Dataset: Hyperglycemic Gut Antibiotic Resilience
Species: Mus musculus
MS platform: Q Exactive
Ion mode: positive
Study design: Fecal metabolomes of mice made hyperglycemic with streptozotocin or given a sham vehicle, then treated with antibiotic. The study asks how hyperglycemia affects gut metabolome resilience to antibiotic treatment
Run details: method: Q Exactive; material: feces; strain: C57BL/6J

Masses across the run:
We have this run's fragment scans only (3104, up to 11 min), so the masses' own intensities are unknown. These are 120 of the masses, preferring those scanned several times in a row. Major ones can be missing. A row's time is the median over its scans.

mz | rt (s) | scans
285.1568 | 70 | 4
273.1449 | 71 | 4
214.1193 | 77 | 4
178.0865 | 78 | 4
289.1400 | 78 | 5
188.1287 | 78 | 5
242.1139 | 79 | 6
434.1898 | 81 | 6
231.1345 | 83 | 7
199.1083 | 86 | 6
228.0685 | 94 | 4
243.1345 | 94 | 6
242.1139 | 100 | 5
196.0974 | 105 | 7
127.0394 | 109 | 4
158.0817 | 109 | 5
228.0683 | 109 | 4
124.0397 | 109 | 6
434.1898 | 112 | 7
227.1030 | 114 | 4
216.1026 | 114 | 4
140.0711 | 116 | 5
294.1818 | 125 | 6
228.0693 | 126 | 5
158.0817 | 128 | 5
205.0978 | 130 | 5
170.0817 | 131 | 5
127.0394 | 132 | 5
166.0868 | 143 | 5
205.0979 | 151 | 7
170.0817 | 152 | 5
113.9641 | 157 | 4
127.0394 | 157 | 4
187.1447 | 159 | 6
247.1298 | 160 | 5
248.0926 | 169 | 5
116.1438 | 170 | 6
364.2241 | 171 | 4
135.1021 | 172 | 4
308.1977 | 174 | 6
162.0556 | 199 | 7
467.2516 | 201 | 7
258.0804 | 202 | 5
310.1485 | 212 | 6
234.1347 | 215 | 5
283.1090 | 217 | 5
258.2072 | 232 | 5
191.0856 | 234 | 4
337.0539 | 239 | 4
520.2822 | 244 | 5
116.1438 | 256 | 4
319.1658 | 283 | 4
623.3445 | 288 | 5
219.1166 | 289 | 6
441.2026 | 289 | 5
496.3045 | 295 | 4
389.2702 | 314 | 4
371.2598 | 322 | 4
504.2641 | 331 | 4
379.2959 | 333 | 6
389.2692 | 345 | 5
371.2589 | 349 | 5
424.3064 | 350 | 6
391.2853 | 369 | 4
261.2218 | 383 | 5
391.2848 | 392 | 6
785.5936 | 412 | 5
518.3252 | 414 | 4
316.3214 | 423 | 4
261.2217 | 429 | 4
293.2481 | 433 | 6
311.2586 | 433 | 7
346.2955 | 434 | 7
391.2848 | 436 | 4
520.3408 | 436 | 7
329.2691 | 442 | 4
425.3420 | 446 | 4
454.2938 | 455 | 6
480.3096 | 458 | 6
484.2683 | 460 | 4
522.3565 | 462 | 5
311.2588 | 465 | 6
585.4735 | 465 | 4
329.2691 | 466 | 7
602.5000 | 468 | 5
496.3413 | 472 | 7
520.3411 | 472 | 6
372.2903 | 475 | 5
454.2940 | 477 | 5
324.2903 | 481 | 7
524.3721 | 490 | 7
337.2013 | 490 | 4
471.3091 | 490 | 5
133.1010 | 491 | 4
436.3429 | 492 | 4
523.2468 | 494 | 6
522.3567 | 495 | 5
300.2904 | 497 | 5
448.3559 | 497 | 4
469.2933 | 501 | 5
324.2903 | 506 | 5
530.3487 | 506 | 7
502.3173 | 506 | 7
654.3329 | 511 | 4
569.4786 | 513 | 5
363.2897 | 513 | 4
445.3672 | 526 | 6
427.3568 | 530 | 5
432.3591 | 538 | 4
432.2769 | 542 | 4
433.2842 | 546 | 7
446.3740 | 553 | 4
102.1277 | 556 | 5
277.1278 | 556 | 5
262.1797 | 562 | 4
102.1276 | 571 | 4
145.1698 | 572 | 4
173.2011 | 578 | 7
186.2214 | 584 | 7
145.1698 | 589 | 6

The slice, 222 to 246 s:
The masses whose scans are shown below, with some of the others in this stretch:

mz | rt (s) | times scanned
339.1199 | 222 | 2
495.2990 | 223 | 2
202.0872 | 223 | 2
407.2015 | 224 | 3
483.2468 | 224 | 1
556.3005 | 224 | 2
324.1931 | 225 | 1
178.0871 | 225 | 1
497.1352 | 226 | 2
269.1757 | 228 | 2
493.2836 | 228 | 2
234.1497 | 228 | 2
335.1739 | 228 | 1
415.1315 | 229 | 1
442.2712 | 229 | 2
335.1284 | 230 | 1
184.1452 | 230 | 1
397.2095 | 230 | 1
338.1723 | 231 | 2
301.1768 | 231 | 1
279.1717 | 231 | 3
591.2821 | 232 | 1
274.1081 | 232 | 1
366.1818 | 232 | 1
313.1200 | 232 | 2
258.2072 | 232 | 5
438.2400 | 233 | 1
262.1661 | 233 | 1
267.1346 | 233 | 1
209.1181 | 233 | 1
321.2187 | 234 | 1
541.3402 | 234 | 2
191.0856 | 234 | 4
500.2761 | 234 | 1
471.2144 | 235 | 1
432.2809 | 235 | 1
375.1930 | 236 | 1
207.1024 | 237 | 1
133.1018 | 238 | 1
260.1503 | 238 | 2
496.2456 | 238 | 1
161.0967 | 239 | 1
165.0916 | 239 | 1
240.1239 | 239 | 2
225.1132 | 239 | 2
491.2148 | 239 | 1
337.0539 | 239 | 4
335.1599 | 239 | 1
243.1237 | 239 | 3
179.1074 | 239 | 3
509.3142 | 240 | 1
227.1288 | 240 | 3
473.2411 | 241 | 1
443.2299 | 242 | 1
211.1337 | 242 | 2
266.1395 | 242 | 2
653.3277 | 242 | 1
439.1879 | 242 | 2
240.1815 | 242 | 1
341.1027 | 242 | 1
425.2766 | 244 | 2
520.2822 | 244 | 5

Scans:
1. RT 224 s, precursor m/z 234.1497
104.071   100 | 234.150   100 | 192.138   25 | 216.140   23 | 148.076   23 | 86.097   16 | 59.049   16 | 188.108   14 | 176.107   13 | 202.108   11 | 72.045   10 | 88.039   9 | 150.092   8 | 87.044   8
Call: The ion is C14H20NO2+. Estimated probability 0.90.
Annotated peaks: 59.049 C3H7O+; 72.045 C3H6NO+; 86.097 C5H12N+; 87.044 C4H7O2+; 88.039 C3H6NO2+; 104.071 C4H10NO2+; 148.076 C9H10NO+ (C5H10O lost); 150.092 C9H12NO+ (C5H8O lost); 176.107 C11H14NO+ (C3H6O lost); 188.108 C12H14NO+ (C2H6O lost); 192.138 C12H18NO+ (C2H2O lost); 234.150 C14H20NO2+ (precursor)

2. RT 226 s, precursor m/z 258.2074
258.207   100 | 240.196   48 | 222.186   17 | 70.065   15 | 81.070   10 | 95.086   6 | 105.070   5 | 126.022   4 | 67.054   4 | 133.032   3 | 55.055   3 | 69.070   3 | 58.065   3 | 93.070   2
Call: C14H28NO3+; most likely C14H27NO3 as [M+H]+. No structure assigned. Estimated probability 0.98.
Annotated peaks: 55.055 C4H7+; 58.065 C3H8N+; 67.054 C5H7+; 69.070 C5H9+; 70.065 C4H8N+; 81.070 C6H9+; 93.070 C7H9+; 95.086 C7H11+; 105.070 C8H9+; 222.186 C14H24NO+ (2 H2O lost); 240.196 C14H26NO2+ (H2O lost); 258.207 C14H28NO3+ (precursor)
Ranked candidates for C14H27NO3 [M+H]+: CC1NC(CCCCCCCC(=O)O)CCC1O 46%; something else 54%

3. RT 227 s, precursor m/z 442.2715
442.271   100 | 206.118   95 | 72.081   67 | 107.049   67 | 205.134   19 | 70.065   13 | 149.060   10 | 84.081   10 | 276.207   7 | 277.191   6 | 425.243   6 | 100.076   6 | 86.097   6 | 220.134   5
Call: C25H36N3O4+; most likely C25H35N3O4 as [M+H]+. No structure assigned. Estimated probability 0.98. Likely class: Phenols.
Annotated peaks: 70.065 C4H8N+; 72.081 C4H10N+; 84.081 C5H10N+; 86.097 C5H12N+; 100.076 C5H10NO+; 107.049 C7H7O+; 149.060 C9H9O2+; 205.134 C12H17N2O+; 206.118 C12H16NO2+; 220.134 C13H18NO2+; 276.207 C16H26N3O+; 277.191 C16H25N2O2+; 425.243 C25H33N2O4+ (NH3 lost); 442.271 C25H36N3O4+ (precursor)
Ranked candidates for C25H35N3O4 [M+H]+: NCCCCN(CCCNC(=O)CCc1ccc(O)cc1)C(=O)CCc1ccc(O)cc1 (in silico) 17%; O=C(CCc1ccc(O)cc1)NCCCCNCCCNC(=O)CCc1ccc(O)cc1 (in silico) 3%; something else 80%

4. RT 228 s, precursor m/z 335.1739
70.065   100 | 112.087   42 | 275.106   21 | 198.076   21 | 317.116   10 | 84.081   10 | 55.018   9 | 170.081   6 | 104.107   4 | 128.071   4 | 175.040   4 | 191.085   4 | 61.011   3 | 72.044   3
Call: Ion formula probably C16H23N4O4+. Estimated probability 0.63.
Annotated peaks: 55.018 C3H3O+; 70.065 C4H8N+; 84.081 C5H10N+; 104.107 C5H14NO+; 112.087 C5H10N3+; 128.071 C6H10NO2+; 170.081 C8H12NO3+; 175.040 C10H7O3+; 198.076 C9H12NO4+

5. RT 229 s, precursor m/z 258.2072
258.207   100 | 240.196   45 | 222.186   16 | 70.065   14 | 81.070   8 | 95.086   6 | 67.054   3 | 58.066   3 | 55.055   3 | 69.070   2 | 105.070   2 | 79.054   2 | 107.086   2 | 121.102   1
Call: C14H28NO3+; most likely C14H27NO3 as [M+H]+. No structure assigned. Estimated probability 0.99. Likely class: Fatty Acyls.
Annotated peaks: 55.055 C4H7+; 58.066 C3H8N+; 67.054 C5H7+; 69.070 C5H9+; 70.065 C4H8N+; 81.070 C6H9+; 95.086 C7H11+; 105.070 C8H9+; 222.186 C14H24NO+ (2 H2O lost); 240.196 C14H26NO2+ (H2O lost); 258.207 C14H28NO3+ (precursor)
Ranked candidates for C14H27NO3 [M+H]+: CC1NC(CCCCCCCC(=O)O)CCC1O 46%; something else 54%

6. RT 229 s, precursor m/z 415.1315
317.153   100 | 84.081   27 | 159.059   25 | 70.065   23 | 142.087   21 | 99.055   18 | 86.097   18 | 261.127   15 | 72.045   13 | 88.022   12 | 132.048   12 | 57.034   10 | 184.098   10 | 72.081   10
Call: Likely CCC(=O)SCCNC(=O)CCNC(=O)C(O)C(C)(C)COP(=O)(O)O (C14H27N2O8PS, [M+H]+). Estimated probability 0.77. Likely class: Carboxylic acids and derivatives.
Annotated peaks: 57.034 C3H5O+; 70.065 C4H8N+; 72.045 C3H6NO+; 72.081 C4H10N+; 84.081 C5H10N+; 86.097 C5H12N+; 88.022 C3H6NS+; 99.055 C4H7N2O+; 132.048 C5H10NOS+ (*NCCSC(=O)CC); 142.087 C7H12NO2+; 159.059 C6H11N2OS+; 184.098 C9H14NO3+; 261.127 C11H21N2O3S+; 317.153 C14H25N2O4S+ (*CC(C)(C)C(O)C(=O)NCCC(=O)NCCSC(=O)CC)
Ranked candidates for C14H27N2O8PS [M+H]+: CCC(=O)SCCNC(=O)CCNC(=O)C(O)C(C)(C)COP(=O)(O)O 77%; something else 23%

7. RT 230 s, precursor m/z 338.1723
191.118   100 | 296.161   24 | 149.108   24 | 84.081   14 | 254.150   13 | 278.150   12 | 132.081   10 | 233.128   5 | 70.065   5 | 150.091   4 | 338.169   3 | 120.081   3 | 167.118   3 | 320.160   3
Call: The ion is C16H24N3O5+. Estimated probability 0.94. Likely class: Carboxylic acids and derivatives.
Annotated peaks: 70.065 C4H8N+; 84.081 C5H10N+; 132.081 C9H10N+; 149.108 C9H13N2+; 150.091 C9H12NO+; 191.118 C11H15N2O+; 233.128 C13H17N2O2+; 254.150 C12H20N3O3+ (C4H4O2 lost); 278.150 C14H20N3O3+ (C2H4O2 lost); 296.161 C14H22N3O4+ (C2H2O lost); 338.169 C16H24N3O5+ (precursor)

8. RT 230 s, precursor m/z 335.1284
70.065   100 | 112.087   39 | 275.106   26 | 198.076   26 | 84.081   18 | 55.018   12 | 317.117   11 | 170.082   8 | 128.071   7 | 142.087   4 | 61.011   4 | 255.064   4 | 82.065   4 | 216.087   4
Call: Ion formula probably C13H23N2O6S+. Estimated probability 0.53.
Annotated peaks: 55.018 C3H3O+; 61.011 C2H5S+; 70.065 C4H8N+; 82.065 C5H8N+; 84.081 C5H10N+; 128.071 C6H10NO2+; 142.087 C7H12NO2+; 170.082 C8H12NO3+; 198.076 C9H12NO4+; 216.087 C9H14NO5+; 255.064 C7H15N2O6S+ (C6H8 lost); 275.106 C11H19N2O4S+ (C2H4O2 lost); 317.117 C13H21N2O5S+ (H2O lost)
Ranked candidates for C13H22N2O6S [M+H]+: CC(=O)SCCNC(=O)CCNC(=O)C(O)C(C)(C)C(=O)O (in silico) 7%; CC(=O)NCCSC(=O)CCNC(=O)C(O)C(C)(C)C(=O)O (in silico) 5%; something else 88%

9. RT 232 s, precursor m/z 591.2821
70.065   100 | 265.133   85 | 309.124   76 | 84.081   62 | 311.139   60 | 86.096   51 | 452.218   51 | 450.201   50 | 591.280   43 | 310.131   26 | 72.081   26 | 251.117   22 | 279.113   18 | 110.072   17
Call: Small ions: 86.096 C5H12N+, 84.081 C5H10N+, 72.081 C4H10N+, 70.065 C4H8N+.

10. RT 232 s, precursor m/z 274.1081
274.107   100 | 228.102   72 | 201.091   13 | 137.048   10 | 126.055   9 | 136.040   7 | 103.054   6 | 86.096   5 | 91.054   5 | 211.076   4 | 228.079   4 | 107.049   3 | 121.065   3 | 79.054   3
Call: C15H16NO4+; most likely C15H15NO4 as [M+H]+. No structure assigned. Estimated probability 0.96. Likely class: Carboxylic acids and derivatives.
Annotated peaks: 79.054 C6H7+; 91.054 C7H7+; 103.054 C8H7+; 107.049 C7H7O+; 121.065 C8H9O+; 126.055 C6H8NO2+; 136.040 C7H6NO2+; 137.048 C7H7NO2+•; 201.091 C13H13O2+ (C2H3NO2 lost); 211.076 C14H11O2+ (CH5NO2 lost); 228.102 C14H14NO2+ (CH2O2 lost); 274.107 C15H16NO4+ (precursor)

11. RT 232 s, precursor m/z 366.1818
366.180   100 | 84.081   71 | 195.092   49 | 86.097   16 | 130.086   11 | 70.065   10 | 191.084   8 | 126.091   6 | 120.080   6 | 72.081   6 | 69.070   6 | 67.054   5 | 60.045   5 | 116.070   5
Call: C21H24N3O3+; most likely C21H23N3O3 as [M+H]+. No structure assigned. Estimated probability 0.83.
Annotated peaks: 60.045 C2H6NO+; 67.054 C5H7+; 69.070 C5H9+; 70.065 C4H8N+; 72.081 C4H10N+; 84.081 C5H10N+; 86.097 C5H12N+; 116.070 C5H10NO2+; 120.080 C8H10N+; 126.091 C7H12NO+; 130.086 C6H12NO2+; 195.092 C13H11N2+; 366.180 C21H24N3O3+ (precursor)
Ranked candidates for C21H23N3O3 [M+H]+: CC(=O)NC(CCCCNc1c2ccccc2nc2ccccc12)C(=O)O (in silico) 20%; something else 80%

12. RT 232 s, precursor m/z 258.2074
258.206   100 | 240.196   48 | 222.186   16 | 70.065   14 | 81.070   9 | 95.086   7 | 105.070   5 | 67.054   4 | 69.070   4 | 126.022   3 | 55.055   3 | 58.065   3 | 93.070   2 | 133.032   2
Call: C14H28NO3+; most likely C14H27NO3 as [M+H]+. No structure assigned. Estimated probability 0.97.
Annotated peaks: 55.055 C4H7+; 58.065 C3H8N+; 67.054 C5H7+; 69.070 C5H9+; 70.065 C4H8N+; 81.070 C6H9+; 93.070 C7H9+; 95.086 C7H11+; 105.070 C8H9+; 222.186 C14H24NO+ (2 H2O lost); 240.196 C14H26NO2+ (H2O lost); 258.206 C14H28NO3+ (precursor)
Ranked candidates for C14H27NO3 [M+H]+: CC1NC(CCCCCCCC(=O)O)CCC1O 46%; something else 54%

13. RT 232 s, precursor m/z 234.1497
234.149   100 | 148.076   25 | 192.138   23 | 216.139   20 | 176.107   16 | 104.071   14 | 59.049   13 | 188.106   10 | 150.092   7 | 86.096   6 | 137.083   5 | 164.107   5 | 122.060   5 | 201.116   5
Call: The ion is C14H20NO2+. Estimated probability 0.97.
Annotated peaks: 59.049 C3H7O+; 86.096 C5H12N+; 104.071 C4H10NO2+; 122.060 C7H8NO+; 137.083 C8H11NO+•; 148.076 C9H10NO+ (C5H10O lost); 150.092 C9H12NO+ (C5H8O lost); 164.107 C10H14NO+ (C4H6O lost); 176.107 C11H14NO+ (C3H6O lost); 192.138 C12H18NO+ (C2H2O lost); 201.116 C13H15NO+•; 216.139 C14H18NO+ (H2O lost); 234.149 C14H20NO2+ (precursor)

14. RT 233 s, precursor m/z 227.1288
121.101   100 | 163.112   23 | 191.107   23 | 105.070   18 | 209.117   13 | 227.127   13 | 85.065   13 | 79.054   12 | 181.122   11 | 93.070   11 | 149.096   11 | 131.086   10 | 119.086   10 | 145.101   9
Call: The ion is C12H19O4+. Estimated probability 1.00.
Annotated peaks: 79.054 C6H7+; 85.065 C5H9O+; 93.070 C7H9+; 105.070 C8H9+; 119.086 C9H11+; 121.101 C9H13+; 131.086 C10H11+; 145.101 C11H13+; 149.096 C10H13O+ (C2H6O3 lost); 163.112 C11H15O+ (CH2O2 + H2O lost); 181.122 C11H17O2+ (CH2O2 lost); 191.107 C12H15O2+ (2 H2O lost); 209.117 C12H17O3+ (H2O lost); 227.127 C12H19O4+ (precursor)

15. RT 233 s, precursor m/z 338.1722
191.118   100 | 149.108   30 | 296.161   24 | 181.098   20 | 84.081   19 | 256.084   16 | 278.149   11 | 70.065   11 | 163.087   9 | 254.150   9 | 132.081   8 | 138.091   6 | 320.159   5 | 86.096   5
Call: The ion is C16H24N3O5+. Estimated probability 0.94. Likely class: Carboxylic acids and derivatives.
Annotated peaks: 70.065 C4H8N+; 84.081 C5H10N+; 86.096 C5H12N+; 132.081 C9H10N+; 138.091 C8H12NO+; 149.108 C9H13N2+; 163.087 C9H11N2O+; 181.098 C9H13N2O2+; 191.118 C11H15N2O+; 254.150 C12H20N3O3+ (C4H4O2 lost); 256.084 C14H12N2O3+•; 278.149 C14H20N3O3+ (C2H4O2 lost); 296.161 C14H22N3O4+ (C2H2O lost); 320.159 C16H22N3O4+ (H2O lost)

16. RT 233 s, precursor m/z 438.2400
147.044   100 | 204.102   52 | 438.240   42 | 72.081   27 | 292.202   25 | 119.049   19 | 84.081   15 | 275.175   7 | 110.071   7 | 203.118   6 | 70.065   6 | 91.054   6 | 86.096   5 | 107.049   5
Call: [M+H]+ of C25H31N3O4; best candidate, uncertain: Dicoumaroyl Spermidine, O=C(C=Cc1ccc(O)cc1)NCCCCNCCCNC(=O)C=Cc1ccc(O)cc1. Estimated probability 0.52.
Annotated peaks: 70.065 C4H8N+; 72.081 C4H10N+; 84.081 C5H10N+; 86.096 C5H12N+; 91.054 C7H7+; 107.049 C7H7O+; 110.071 C5H8N3+; 119.049 C8H7O+; 147.044 C9H7O2+; 203.118 C12H15N2O+; 204.102 C12H14NO2+; 275.175 C16H23N2O2+; 292.202 C16H26N3O2+; 438.240 C25H32N3O4+ (precursor)
Ranked candidates for C25H31N3O4 [M+H]+: Dicoumaroyl Spermidine, O=C(C=Cc1ccc(O)cc1)NCCCCNCCCNC(=O)C=Cc1ccc(O)cc1 52%; O=C1CC(c2ccc(O)cc2)NCCCN(C(=O)C=Cc2ccc(O)cc2)CCCCN1 9%; O=C1CC(c2ccc(O)cc2)NCCCCN(C(=O)C=Cc2ccc(O)cc2)CCCN1 (in silico) 3%; something else 36%

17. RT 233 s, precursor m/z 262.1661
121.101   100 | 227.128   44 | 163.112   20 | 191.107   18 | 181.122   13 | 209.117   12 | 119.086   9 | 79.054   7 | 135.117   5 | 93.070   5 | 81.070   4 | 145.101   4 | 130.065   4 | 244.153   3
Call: The ion is C12H24NO5+. Estimated probability 1.00.
Annotated peaks: 79.054 C6H7+; 81.070 C6H9+; 93.070 C7H9+; 119.086 C9H11+; 121.101 C9H13+; 135.117 C10H15+; 145.101 C11H13+; 163.112 C11H15O+; 181.122 C11H17O2+; 191.107 C12H15O2+; 209.117 C12H17O3+ (2 H2O + NH3 lost); 227.128 C12H19O4+ (H2O + NH3 lost)

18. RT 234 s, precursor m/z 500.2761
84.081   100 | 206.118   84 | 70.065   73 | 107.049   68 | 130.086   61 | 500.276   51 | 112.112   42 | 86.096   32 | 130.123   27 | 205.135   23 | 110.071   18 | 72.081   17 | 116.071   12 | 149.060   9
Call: C27H38N3O6+; most likely C27H37N3O6 as [M+H]+. No structure assigned. Estimated probability 0.76.
Annotated peaks: 70.065 C4H8N+; 72.081 C4H10N+; 84.081 C5H10N+; 86.096 C5H12N+; 107.049 C7H7O+; 110.071 C5H8N3+; 112.112 C7H14N+; 116.071 C5H10NO2+; 130.086 C6H12NO2+; 130.123 C7H16NO+; 149.060 C9H9O2+; 205.135 C12H17N2O+; 206.118 C12H16NO2+; 500.276 C27H38N3O6+ (precursor)
Ranked candidates for C27H37N3O6 [M+H]+: O=C(CO)NCCCCN(CCCNC(=O)CCc1ccc(O)cc1)C(=O)CCc1ccc(O)cc1 (in silico) 15%; something else 85%

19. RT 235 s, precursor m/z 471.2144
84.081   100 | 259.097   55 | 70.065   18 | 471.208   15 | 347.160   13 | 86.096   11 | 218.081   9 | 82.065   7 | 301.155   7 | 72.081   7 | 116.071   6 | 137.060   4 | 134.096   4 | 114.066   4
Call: Candidate ion formulas, none certain: C25H31N2O7+ 0.18. Small ions: 116.071 C5H10NO2+, 86.096 C5H12N+, 84.081 C5H10N+, 82.065 C5H8N+, 72.081 C4H10N+, 70.065 C4H8N+.

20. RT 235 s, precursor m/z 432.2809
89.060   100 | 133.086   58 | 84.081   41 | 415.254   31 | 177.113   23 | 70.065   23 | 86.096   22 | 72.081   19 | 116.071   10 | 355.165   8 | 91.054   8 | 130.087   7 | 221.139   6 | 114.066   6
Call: The ion is C18H42NO10+. Estimated probability 1.00. Likely class: Organooxygen compounds.
Annotated peaks: 89.060 C4H9O2+; 91.054 C7H7+; 133.086 C6H13O3+; 177.113 C8H17O4+; 221.139 C10H21O5+; 415.254 C18H39O10+ (NH3 lost)

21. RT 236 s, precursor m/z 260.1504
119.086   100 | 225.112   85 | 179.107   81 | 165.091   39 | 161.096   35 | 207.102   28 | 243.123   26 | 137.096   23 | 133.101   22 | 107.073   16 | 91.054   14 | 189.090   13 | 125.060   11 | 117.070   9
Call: C12H22NO5+; most likely C12H18O5 as [M+NH4]+. No structure assigned. Estimated probability 0.99.
Annotated peaks: 91.054 C7H7+; 117.070 C9H9+; 119.086 C9H11+; 125.060 C7H9O2+; 133.101 C10H13+; 137.096 C9H13O+; 161.096 C11H13O+; 165.091 C10H13O2+; 179.107 C11H15O2+; 189.090 C12H13O2+; 207.102 C12H15O3+ (2 H2O + NH3 lost); 225.112 C12H17O4+ (H2O + NH3 lost); 243.123 C12H19O5+ (NH3 lost)

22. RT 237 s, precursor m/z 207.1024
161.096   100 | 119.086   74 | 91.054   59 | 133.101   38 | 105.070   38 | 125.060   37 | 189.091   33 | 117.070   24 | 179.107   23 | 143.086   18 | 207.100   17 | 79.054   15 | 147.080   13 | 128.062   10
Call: Comes out with scan 21, and together they fit one molecule, C12H18O5, as [M+NH4]+ there and [M+H-2H2O]+ here. That would make the ion C12H15O3+.
Annotated peaks: 79.054 C6H7+; 91.054 C7H7+; 105.070 C8H9+; 117.070 C9H9+ (C3H6O3 lost); 119.086 C9H11+ (C3H4O3 lost); 125.060 C7H9O2+ (C5H6O lost); 128.062 C10H8+•; 133.101 C10H13+ (C2H2O3 lost); 143.086 C11H11+ (CH2O2 + H2O lost); 147.080 C10H11O+ (C2H4O2 lost); 161.096 C11H13O+ (CH2O2 lost); 179.107 C11H15O2+ (CO lost); 189.091 C12H13O2+ (H2O lost); 207.100 C12H15O3+ (precursor)

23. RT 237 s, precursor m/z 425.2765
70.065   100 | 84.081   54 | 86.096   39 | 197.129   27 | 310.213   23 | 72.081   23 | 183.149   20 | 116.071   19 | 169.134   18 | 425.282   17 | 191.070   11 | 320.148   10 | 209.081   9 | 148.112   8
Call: C21H37N4O5+; most likely C21H36N4O5 as [M+H]+. No structure assigned. Estimated probability 0.98. Likely class: Polypeptides.
Annotated peaks: 70.065 C4H8N+; 72.081 C4H10N+; 84.081 C5H10N+; 86.096 C5H12N+; 116.071 C5H10NO2+; 148.112 C10H14N+; 169.134 C9H17N2O+; 183.149 C10H19N2O+; 191.070 C11H11O3+; 197.129 C10H17N2O2+; 209.081 C11H13O4+; 310.213 C16H28N3O3+
Ranked candidates for C21H36N4O5 [M+H]+: CCC(C)C(NC(=O)C1CCCN1C(=O)C(N)C(C)C)C(=O)N1CCCC1C(=O)O (in silico) 12%; something else 88%

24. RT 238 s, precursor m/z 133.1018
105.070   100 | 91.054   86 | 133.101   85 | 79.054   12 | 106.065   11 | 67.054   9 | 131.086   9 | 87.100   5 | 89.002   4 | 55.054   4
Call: The ion is C10H13+. Estimated probability 1.00.
Annotated peaks: 67.054 C5H7+ (C5H6 lost); 79.054 C6H7+ (C4H6 lost); 91.054 C7H7+ (C3H6 lost); 105.070 C8H9+ (C2H4 lost); 133.101 C10H13+ (precursor)

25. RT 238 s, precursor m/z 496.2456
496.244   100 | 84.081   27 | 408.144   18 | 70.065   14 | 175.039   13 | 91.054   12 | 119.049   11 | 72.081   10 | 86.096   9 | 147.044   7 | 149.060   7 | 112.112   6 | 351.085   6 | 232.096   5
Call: C27H34N3O6+; most likely C27H33N3O6 as [M+H]+. No structure assigned. Estimated probability 0.96.
Annotated peaks: 70.065 C4H8N+; 72.081 C4H10N+; 84.081 C5H10N+; 86.096 C5H12N+; 91.054 C7H7+; 112.112 C7H14N+; 119.049 C8H7O+; 147.044 C9H7O2+; 149.060 C9H9O2+; 175.039 C10H7O3+; 232.096 C13H14NO3+; 351.085 C18H13N3O5+•; 408.144 C23H22NO6+ (C4H12N2 lost); 496.244 C27H34N3O6+ (precursor)

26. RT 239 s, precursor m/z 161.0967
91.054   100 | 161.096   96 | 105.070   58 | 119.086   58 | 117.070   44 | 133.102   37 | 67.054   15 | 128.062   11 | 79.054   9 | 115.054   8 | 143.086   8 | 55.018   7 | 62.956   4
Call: The ion is C11H13O+. Estimated probability 1.00.
Annotated peaks: 55.018 C3H3O+; 67.054 C5H7+ (C6H6O lost); 79.054 C6H7+ (C5H6O lost); 91.054 C7H7+ (C4H6O lost); 105.070 C8H9+ (C3H4O lost); 115.054 C9H7+ (C2H6O lost); 117.070 C9H9+ (C2H4O lost); 119.086 C9H11+ (C2H2O lost); 128.062 C10H8+•; 133.102 C10H13+ (CO lost); 143.086 C11H11+ (H2O lost); 161.096 C11H13O+ (precursor)

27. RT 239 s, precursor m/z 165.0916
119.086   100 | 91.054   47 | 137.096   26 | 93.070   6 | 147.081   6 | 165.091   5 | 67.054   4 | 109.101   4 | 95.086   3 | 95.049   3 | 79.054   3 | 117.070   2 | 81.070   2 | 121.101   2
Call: The ion is C10H13O2+. Estimated probability 1.00.
Annotated peaks: 67.054 C5H7+ (C5H6O2 lost); 91.054 C7H7+ (C3H6O2 lost); 93.070 C7H9+ (C3H4O2 lost); 109.101 C8H13+ (C2O2 lost); 119.086 C9H11+ (CH2O2 lost); 137.096 C9H13O+ (CO lost); 147.081 C10H11O+ (H2O lost); 165.091 C10H13O2+ (precursor)

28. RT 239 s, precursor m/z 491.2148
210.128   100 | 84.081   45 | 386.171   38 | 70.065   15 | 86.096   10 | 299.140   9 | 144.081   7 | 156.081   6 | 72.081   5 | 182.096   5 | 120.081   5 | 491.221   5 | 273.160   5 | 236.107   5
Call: Ion formula probably C23H31N4O8+. This ion alone may not settle the call. Estimated probability 0.63.
Annotated peaks: 70.065 C4H8N+; 72.081 C4H10N+; 84.081 C5H10N+; 86.096 C5H12N+; 120.081 C8H10N+; 144.081 C10H10N+; 156.081 C11H10N+; 182.096 C13H12N+; 210.128 C15H16N+; 236.107 C16H14NO+; 273.160 C16H21N2O2+; 299.140 C17H19N2O3+; 386.171 C20H24N3O5+

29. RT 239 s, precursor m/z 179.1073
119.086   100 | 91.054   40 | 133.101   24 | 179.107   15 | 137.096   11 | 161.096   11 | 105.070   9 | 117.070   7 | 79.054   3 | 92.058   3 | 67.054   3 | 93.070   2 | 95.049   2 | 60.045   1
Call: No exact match. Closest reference: 3-hydroxy-4,6-nonadienoic acid, CCC=CC=CC(O)CC(=O)O ([M+H-H2O]+ 153.0910), shifted by +26.0157 (+C2H2). That gives C11H15O2+. Probably C2H2 more (two carbons and a double bond); the site is not known. The formula is firmer than the structure.
Annotated peaks: 67.054 C5H7+; 79.054 C6H7+; 91.054 C7H7+ (C4H8O2 lost); 93.070 C7H9+ (C4H6O2 lost); 95.049 C6H7O+ (C5H8O lost); 105.070 C8H9+ (C3H6O2 lost); 117.070 C9H9+ (C2H6O2 lost); 119.086 C9H11+ (C2H4O2 lost); 133.101 C10H13+ (CH2O2 lost); 137.096 C9H13O+ (C2H2O lost); 161.096 C11H13O+ (H2O lost); 179.107 C11H15O2+ (precursor)

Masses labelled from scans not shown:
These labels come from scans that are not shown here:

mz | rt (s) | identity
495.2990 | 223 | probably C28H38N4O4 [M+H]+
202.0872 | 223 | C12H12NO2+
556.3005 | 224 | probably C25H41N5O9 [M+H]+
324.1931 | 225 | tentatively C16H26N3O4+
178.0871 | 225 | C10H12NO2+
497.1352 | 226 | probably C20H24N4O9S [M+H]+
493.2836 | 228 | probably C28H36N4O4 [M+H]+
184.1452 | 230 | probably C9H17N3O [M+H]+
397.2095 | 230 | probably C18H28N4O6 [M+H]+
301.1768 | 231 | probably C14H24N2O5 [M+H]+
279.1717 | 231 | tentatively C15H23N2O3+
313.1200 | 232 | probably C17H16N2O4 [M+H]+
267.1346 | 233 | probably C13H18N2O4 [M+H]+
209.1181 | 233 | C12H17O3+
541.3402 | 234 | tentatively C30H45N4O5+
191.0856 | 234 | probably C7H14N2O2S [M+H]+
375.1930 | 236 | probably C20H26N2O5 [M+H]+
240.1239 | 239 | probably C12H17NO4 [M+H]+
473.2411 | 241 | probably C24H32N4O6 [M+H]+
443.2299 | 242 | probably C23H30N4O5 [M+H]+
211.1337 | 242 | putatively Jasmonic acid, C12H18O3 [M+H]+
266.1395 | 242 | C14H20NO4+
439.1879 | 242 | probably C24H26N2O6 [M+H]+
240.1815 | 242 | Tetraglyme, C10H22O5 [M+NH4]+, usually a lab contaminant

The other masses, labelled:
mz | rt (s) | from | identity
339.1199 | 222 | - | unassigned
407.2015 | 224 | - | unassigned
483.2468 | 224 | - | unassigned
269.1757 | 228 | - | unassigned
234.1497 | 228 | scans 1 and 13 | C14H20NO2+
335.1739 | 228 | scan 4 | tentatively C16H23N4O4+
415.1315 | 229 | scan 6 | likely CCC(=O)SCCNC(=O)CCNC(=O)C(O)C(C)(C)COP(=O)(O)O, C14H27N2O8PS [M+H]+
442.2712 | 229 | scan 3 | probably C25H35N3O4 [M+H]+
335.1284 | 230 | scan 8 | tentatively C13H23N2O6S+
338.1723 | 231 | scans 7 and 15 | C16H24N3O5+
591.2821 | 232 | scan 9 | unassigned
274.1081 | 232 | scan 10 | probably C15H15NO4 [M+H]+
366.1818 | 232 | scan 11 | probably C21H23N3O3 [M+H]+
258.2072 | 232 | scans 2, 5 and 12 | probably C14H27NO3 [M+H]+
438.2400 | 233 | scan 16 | tentatively Dicoumaroyl Spermidine, C25H31N3O4 [M+H]+
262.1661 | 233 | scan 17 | C12H24NO5+
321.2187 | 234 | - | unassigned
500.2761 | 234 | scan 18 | probably C27H37N3O6 [M+H]+
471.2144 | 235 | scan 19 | unassigned
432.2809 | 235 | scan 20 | C18H42NO10+
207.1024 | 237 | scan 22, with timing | probably [M+H-2H2O]+ of the molecule that gives 260.1503 (C12H18O5)
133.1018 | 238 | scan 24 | C10H13+
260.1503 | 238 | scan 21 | probably C12H18O5 [M+NH4]+
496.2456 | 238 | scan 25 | probably C27H33N3O6 [M+H]+
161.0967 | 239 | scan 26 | C11H13O+
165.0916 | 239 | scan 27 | C10H13O2+
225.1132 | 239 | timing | probably [M+H-H2O]+ of the molecule that gives 260.1503 (C12H18O5)
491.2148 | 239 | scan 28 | tentatively C23H31N4O8+
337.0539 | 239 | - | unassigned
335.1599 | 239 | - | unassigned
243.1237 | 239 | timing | probably [M+H]+ of the molecule that gives 260.1503 (C12H18O5)
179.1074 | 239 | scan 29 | C11H15O2+
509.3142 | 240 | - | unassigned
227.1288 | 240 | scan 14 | C12H19O4+
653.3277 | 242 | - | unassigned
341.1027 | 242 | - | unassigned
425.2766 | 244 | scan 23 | probably C21H36N4O5 [M+H]+
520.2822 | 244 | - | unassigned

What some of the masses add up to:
- At 238 s, 4 masses probably come from one molecule, C12H18O5: 260.1503 [M+NH4]+, 243.1237 [M+H]+, 225.1132 [M+H-H2O]+ and 207.1024 [M+H-2H2O]+.